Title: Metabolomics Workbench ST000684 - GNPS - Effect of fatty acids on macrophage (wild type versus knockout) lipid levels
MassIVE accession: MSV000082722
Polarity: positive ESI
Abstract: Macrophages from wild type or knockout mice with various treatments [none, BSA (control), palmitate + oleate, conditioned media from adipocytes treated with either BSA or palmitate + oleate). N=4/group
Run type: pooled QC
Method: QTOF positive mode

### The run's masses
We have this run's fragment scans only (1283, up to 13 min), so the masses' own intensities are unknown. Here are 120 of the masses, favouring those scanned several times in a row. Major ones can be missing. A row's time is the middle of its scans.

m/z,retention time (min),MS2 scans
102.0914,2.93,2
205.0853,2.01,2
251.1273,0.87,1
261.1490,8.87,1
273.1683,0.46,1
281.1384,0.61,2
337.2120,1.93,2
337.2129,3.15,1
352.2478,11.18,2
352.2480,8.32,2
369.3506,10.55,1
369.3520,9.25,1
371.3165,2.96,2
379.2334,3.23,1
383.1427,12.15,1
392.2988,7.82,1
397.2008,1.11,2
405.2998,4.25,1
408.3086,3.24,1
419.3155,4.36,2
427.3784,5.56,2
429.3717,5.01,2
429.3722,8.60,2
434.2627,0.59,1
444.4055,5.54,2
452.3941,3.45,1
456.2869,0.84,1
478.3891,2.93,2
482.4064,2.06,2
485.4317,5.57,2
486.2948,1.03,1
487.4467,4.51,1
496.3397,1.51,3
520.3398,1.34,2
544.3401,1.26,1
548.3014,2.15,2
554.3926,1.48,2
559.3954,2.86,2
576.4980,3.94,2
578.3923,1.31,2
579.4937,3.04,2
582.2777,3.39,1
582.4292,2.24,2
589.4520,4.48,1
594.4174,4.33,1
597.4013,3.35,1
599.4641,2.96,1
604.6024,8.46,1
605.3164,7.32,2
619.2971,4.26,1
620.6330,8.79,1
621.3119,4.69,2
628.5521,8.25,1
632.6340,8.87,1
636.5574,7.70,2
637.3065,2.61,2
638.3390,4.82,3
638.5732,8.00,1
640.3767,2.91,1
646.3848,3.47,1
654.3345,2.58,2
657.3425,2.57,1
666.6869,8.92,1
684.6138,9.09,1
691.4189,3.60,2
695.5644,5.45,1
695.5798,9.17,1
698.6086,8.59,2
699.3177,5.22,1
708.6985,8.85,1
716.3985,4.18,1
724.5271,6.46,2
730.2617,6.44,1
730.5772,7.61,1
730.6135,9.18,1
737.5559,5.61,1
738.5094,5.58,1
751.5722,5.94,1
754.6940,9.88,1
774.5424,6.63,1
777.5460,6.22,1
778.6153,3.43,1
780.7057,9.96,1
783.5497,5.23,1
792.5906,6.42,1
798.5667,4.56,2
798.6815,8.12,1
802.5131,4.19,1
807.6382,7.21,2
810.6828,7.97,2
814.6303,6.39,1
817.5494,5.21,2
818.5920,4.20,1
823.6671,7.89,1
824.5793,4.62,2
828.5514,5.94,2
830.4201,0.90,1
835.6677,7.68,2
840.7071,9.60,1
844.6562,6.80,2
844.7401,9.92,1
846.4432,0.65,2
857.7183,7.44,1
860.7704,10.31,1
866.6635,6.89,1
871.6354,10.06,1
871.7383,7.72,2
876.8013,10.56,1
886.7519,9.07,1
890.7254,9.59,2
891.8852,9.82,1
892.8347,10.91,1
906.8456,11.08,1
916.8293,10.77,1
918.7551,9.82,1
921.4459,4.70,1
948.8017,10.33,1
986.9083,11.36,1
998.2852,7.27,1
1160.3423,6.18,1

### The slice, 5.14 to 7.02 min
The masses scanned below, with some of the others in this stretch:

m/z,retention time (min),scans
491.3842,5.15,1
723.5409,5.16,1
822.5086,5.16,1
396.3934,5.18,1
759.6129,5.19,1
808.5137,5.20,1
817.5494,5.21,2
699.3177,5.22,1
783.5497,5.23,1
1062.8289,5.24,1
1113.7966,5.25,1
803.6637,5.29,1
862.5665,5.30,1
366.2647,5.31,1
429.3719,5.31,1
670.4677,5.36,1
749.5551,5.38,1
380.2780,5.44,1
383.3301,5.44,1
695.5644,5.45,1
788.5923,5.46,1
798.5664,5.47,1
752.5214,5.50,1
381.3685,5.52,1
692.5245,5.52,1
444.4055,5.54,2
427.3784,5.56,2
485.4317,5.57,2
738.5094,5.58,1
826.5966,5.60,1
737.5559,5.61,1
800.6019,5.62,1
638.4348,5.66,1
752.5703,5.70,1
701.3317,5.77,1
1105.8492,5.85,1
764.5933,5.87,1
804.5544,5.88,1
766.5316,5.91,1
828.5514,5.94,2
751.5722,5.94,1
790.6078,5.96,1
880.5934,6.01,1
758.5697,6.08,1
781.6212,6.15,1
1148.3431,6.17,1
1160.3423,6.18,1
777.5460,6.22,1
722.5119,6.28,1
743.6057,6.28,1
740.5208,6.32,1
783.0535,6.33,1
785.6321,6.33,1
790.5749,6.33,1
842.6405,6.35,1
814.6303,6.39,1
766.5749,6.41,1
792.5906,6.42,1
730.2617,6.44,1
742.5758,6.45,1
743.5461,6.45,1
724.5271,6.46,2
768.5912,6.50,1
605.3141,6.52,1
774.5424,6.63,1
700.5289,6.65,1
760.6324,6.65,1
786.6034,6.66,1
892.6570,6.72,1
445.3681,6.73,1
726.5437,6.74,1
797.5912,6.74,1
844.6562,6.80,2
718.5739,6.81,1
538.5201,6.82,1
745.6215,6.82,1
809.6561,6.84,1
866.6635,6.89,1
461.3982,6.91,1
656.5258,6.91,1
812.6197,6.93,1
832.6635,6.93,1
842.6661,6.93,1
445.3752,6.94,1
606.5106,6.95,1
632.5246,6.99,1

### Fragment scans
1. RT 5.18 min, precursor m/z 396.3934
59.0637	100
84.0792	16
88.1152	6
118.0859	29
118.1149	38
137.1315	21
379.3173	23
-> By mass alone: 137.1315 C10H17+, 118.0859 C5H12NO2+. No formula scored well. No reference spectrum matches.

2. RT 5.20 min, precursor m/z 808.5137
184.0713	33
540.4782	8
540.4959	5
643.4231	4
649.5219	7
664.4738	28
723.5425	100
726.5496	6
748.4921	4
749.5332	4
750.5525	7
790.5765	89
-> Ion formula probably C44H75NO10P+. This scan alone may not settle the call.

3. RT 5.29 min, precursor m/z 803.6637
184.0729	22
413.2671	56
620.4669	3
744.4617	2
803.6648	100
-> A weak lead: SM 40:1;O3, C45H91N2O7P, [M+H]+.
Assigned peaks: 184.0729: C5H15NO4P+ | 620.4669: C33H67NO7P+ | 803.6648: C45H92N2O7P+ (precursor)

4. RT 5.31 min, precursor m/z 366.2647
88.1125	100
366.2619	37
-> Ion formula probably C21H36NO4+.
Assigned peaks: 88.1125: C5H14N+ | 366.2619: C21H36NO4+ (precursor)
Structure candidates for C21H32O4 [M+NH4]+, most likely first: CC(=O)C1(O)CCC2C3CCC4CC(O)CCC4(C)C3C(=O)CC21C (11%) | none of these (89%)

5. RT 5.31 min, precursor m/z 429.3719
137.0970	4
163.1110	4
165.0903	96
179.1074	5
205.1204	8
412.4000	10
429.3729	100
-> Ion formula probably C29H49O2+. This scan alone may not settle the call.
Assigned peaks: 163.1110: C11H15O+ | 165.0903: C10H13O2+ | 429.3729: C29H49O2+ (precursor)

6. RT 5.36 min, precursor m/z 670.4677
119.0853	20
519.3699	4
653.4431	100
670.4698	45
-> Likely formula C40H60O7 ([M+NH4]+, ion C40H64NO7+).
Assigned peaks: 119.0853: C9H11+ | 653.4431: C40H61O7+ loss of NH3 | 670.4698: C40H64NO7+ (precursor)

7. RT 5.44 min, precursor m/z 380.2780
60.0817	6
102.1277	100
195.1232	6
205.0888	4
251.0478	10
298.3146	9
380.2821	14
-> By mass alone: 102.1277 C6H16N+. Formula candidates: C22H38NO4+ 0.14. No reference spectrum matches.

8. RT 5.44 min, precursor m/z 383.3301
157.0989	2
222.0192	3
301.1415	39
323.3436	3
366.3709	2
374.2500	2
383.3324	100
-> Ion formula probably C27H43O+. This spectrum alone may not be enough to confirm it.

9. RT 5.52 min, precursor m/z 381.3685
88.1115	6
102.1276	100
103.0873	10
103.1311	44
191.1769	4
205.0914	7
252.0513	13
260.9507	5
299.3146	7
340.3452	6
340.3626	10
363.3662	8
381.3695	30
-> By mass alone: 102.1276 C6H16N+, 88.1115 C5H14N+. No formula scored well. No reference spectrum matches.

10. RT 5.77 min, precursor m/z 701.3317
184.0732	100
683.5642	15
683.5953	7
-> Formula candidates: C41H49O10+ 0.13. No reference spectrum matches.

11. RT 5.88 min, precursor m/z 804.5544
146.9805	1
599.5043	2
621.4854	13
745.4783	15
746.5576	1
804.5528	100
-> Likely formula C44H80NO8P ([M+Na]+, ion C44H80NNaO8P+). Likely class: Glycerophospholipids.
Assigned peaks: 146.9805: C2H5NaO4P+ | 745.4783: C41H71NaO8P+ loss of C3H9N | 804.5528: C44H80NNaO8P+ (precursor)

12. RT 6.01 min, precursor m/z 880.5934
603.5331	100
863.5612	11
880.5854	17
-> Likely formula C45H83O13P ([M+NH4]+, ion C45H87NO13P+). Likely class: Glycerophospholipids.
Assigned peaks: 603.5331: C39H71O4+ | 863.5612: C45H84O13P+ loss of NH3 | 880.5854: C45H87NO13P+ (precursor)

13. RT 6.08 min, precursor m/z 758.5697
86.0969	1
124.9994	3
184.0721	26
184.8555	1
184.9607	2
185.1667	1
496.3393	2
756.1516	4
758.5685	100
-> PC 34:2, C42H80NO8P, [M+H]+; phosphatidylcholine by its class-specific fragments.
Assigned peaks: 86.0969: C5H12N+ | 124.9994: C2H6O4P+ | 184.0721: C5H15NO4P+ | 496.3393: C24H51NO7P+ | 758.5685: C42H81NO8P+ (precursor)

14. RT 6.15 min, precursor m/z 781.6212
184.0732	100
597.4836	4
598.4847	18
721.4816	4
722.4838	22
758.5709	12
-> Lipid SM 40:4;O2 (C45H85N2O6P, [M+H]+); chains and positions are not fixed.
Assigned peaks: 184.0732: C5H15NO4P+

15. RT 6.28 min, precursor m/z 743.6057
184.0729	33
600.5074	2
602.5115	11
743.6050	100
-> Level 3: SM 37:2;O2 | C42H83N2O6P | [M+H]+. Only the total of carbons and double bonds is known.
Assigned peaks: 184.0729: C5H15NO4P+ | 600.5074: C35H71NO4P+ | 743.6050: C42H84N2O6P+ (precursor)

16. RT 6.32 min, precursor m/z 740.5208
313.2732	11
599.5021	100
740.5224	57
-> The ion is C41H75NO8P+.
Assigned peaks: 313.2732: C19H37O3+ | 599.5021: C39H67O4+ | 740.5224: C41H75NO8P+ (precursor)

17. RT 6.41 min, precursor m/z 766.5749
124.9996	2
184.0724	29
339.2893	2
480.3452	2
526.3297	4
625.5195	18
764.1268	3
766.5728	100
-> Lipid: PC O-36:5 (C44H80NO7P, [M+H]+). Only the total of carbons and double bonds is known.
Assigned peaks: 124.9996: C2H6O4P+ | 184.0724: C5H15NO4P+ | 339.2893: C21H39O3+ | 480.3452: C24H51NO6P+ | 526.3297: C28H49NO6P+ | 625.5195: C41H69O4+ | 766.5728: C44H81NO7P+ (precursor)

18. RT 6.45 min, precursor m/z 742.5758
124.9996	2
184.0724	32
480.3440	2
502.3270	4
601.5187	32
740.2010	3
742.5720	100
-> ether phosphatidylcholine; PC O-34:3; C42H80NO7P; [M+H]+.
Assigned peaks: 124.9996: C2H6O4P+ | 184.0724: C5H15NO4P+ | 480.3440: C24H51NO6P+ | 502.3270: C26H49NO6P+ | 601.5187: C39H69O4+ | 742.5720: C42H81NO7P+ (precursor)

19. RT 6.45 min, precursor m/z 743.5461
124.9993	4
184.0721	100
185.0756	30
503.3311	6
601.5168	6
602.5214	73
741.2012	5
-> The ion is C41H77NO8P+. What was isolated is the M+1 isotope of that ion.

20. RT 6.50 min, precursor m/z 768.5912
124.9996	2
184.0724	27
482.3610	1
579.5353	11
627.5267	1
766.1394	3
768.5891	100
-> [M+H]+ of PC O-36:4, C44H82NO7P (rule-based lipid annotation).
Assigned peaks: 124.9996: C2H6O4P+ | 184.0724: C5H15NO4P+ | 482.3610: C24H53NO6P+ | 579.5353: C37H71O4+ | 768.5891: C44H83NO7P+ (precursor)

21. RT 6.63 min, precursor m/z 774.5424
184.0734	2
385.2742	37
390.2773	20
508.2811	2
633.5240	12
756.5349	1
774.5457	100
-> The ion is C45H77NO7P+.
Assigned peaks: 184.0734: C5H15NO4P+ | 385.2742: C25H37O3+ | 508.2811: C27H43NO6P+ | 633.5240: C43H69O3+ | 756.5349: C45H75NO6P+ loss of H2O | 774.5457: C45H77NO7P+ (precursor)

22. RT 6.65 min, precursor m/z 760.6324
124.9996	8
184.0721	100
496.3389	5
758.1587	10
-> Likely formula C42H83N2O6P ([M+NH4]+, ion C42H87N3O6P+).
Assigned peaks: 124.9996: C2H6O4P+

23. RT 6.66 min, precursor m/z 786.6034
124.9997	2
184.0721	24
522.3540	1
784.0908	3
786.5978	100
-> Level 3: PC 36:2 | C44H84NO8P | [M+H]+.
Assigned peaks: 124.9997: C2H6O4P+ | 184.0721: C5H15NO4P+ | 522.3540: C26H53NO7P+ | 786.5978: C44H85NO8P+ (precursor)

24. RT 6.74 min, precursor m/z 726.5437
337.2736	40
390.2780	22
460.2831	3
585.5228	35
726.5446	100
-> Lipid PE O-36:4 (C41H76NO7P, [M+H]+); chains and positions are not fixed.
Assigned peaks: 337.2736: C21H37O3+ | 460.2831: C23H43NO6P+ | 585.5228: C39H69O3+ | 726.5446: C41H77NO7P+ (precursor)

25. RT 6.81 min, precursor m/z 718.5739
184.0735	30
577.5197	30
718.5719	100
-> [M+H]+ of PC O-32:1, C40H80NO7P (rule-based lipid annotation).
Assigned peaks: 184.0735: C5H15NO4P+ | 577.5197: C37H69O4+ | 718.5719: C40H81NO7P+ (precursor)

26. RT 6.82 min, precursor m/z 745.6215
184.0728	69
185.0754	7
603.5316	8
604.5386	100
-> SM 37:1;O2, C42H85N2O6P, [M+H]+; sphingomyelin by its class-specific fragments.
Assigned peaks: 184.0728: C5H15NO4P+ | 604.5386: C35H75NO4P+

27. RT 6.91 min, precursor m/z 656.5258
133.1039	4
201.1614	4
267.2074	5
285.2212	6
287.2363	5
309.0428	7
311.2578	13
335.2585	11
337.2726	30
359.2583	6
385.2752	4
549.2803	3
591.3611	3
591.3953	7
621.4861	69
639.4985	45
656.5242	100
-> Lipid: DG 38:7 (C41H66O5, [M+NH4]+).
Assigned peaks: 285.2212: C20H29O+ | 287.2363: C20H31O+ | 311.2578: C19H35O3+ | 335.2585: C21H35O3+ | 337.2726: C21H37O3+ | 359.2583: C23H35O3+ | 621.4861: C41H65O4+ loss of H2O + NH3 | 639.4985: C41H67O5+ loss of NH3 | 656.5242: C41H70NO5+ (precursor)

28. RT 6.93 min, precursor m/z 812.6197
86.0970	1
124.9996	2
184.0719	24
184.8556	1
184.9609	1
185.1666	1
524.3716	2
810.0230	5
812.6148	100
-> Lipid: PC 38:3 (C46H86NO8P, [M+H]+).
Assigned peaks: 86.0970: C5H12N+ | 124.9996: C2H6O4P+ | 184.0719: C5H15NO4P+ | 524.3716: C26H55NO7P+ | 812.6148: C46H87NO8P+ (precursor)

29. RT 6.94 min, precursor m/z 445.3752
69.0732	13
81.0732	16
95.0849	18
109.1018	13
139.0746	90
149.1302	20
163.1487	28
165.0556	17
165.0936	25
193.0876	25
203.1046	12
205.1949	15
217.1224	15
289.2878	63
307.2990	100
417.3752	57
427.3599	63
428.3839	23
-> By mass alone: 163.1487 C12H19+, 109.1018 C8H13+, 95.0849 C7H11+. No formula scored well. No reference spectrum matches.

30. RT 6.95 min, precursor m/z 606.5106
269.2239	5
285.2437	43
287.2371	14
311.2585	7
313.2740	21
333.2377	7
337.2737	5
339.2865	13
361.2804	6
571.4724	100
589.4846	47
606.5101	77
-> The ion is C37H68NO5+.
Assigned peaks: 285.2437: C20H31N+• | 287.2371: C20H31O+ | 311.2585: C19H35O3+ | 313.2740: C19H37O3+ | 337.2737: C21H37O3+ | 571.4724: C37H63O4+ loss of H2O + NH3 | 589.4846: C37H65O5+ loss of NH3 | 606.5101: C37H68NO5+ (precursor)

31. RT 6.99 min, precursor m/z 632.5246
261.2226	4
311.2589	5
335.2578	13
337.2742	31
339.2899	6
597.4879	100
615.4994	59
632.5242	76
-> Lipid: DG 18:2_18:3 (C39H66O5, [M+NH4]+).
Assigned peaks: 311.2589: C19H35O3+ | 335.2578: C21H35O3+ | 337.2742: C21H37O3+ | 339.2899: C21H39O3+ | 597.4879: C39H65O4+ loss of H2O + NH3 | 615.4994: C39H67O5+ loss of NH3 | 632.5242: C39H70NO5+ (precursor)

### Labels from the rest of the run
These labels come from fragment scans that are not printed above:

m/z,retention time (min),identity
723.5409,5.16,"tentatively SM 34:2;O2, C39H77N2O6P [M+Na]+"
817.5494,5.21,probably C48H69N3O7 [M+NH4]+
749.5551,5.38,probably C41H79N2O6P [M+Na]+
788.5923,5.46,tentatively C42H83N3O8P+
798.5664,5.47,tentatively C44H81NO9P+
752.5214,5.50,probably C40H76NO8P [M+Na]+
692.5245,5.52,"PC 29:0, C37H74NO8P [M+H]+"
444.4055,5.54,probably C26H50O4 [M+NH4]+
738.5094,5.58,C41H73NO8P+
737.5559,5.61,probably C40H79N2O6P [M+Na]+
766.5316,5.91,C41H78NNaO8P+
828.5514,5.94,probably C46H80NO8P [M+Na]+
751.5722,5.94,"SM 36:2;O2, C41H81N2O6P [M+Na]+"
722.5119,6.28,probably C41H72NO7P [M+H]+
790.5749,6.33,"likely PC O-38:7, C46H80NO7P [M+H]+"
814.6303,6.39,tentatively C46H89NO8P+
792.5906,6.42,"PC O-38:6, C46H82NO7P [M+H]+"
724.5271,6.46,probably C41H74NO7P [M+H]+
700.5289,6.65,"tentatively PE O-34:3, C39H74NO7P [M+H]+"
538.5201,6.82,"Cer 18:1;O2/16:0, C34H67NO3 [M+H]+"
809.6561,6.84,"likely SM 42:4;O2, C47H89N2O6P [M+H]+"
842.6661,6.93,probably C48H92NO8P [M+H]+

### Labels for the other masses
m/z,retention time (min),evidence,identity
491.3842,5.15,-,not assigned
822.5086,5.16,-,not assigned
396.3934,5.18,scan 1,not assigned
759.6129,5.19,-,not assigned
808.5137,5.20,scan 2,tentatively C44H75NO10P+
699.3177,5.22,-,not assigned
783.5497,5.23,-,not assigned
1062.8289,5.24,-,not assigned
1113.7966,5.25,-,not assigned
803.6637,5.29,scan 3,"tentatively SM 40:1;O3, C45H91N2O7P [M+H]+"
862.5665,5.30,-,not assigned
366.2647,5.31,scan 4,tentatively C21H36NO4+
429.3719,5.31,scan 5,tentatively C29H49O2+
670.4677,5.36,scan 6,probably C40H60O7 [M+NH4]+
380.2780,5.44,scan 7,not assigned
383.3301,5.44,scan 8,tentatively C27H43O+
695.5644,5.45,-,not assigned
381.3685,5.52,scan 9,not assigned
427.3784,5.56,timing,probably [M+H]+ of the molecule that gives 444.4055 (C26H50O4)
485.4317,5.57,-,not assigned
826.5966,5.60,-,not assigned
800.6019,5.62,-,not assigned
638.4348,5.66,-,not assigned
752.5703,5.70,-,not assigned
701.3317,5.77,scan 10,not assigned
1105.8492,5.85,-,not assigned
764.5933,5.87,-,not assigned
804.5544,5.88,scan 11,probably C44H80NO8P [M+Na]+
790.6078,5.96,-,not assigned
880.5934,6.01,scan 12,probably C45H83O13P [M+NH4]+
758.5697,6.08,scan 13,"PC 34:2, C42H80NO8P [M+H]+"
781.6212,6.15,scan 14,"SM 40:4;O2, C45H85N2O6P [M+H]+"
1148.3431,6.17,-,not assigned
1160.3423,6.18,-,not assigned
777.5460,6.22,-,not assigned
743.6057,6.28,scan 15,"SM 37:2;O2, C42H83N2O6P [M+H]+"
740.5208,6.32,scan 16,C41H75NO8P+
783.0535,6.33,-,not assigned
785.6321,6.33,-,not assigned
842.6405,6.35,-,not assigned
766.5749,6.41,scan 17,"PC O-36:5, C44H80NO7P [M+H]+"
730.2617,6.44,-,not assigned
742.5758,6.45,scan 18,"PC O-34:3, C42H80NO7P [M+H]+"
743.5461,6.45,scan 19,perhaps an isotope peak of C41H77NO8P+
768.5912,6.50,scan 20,"PC O-36:4, C44H82NO7P [M+H]+"
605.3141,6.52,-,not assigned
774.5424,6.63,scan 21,C45H77NO7P+
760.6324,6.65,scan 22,probably C42H83N2O6P [M+NH4]+
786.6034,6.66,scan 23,"PC 36:2, C44H84NO8P [M+H]+"
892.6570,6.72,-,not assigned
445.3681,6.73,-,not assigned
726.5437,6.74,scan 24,"PE O-36:4, C41H76NO7P [M+H]+"
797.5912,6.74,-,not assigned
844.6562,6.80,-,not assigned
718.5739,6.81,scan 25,"PC O-32:1, C40H80NO7P [M+H]+"
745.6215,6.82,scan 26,"SM 37:1;O2, C42H85N2O6P [M+H]+"
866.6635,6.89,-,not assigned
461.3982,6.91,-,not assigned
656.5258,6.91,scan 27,"DG 38:7, C41H66O5 [M+NH4]+"
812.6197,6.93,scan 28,"PC 38:3, C46H86NO8P [M+H]+"
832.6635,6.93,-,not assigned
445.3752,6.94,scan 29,not assigned
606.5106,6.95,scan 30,C37H68NO5+
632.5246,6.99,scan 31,"DG 18:2_18:3, C39H66O5 [M+NH4]+"

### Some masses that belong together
- At 5.54 min, 2 masses probably come from one molecule, C26H50O4: 444.4055 [M+NH4]+ and 427.3784 [M+H]+.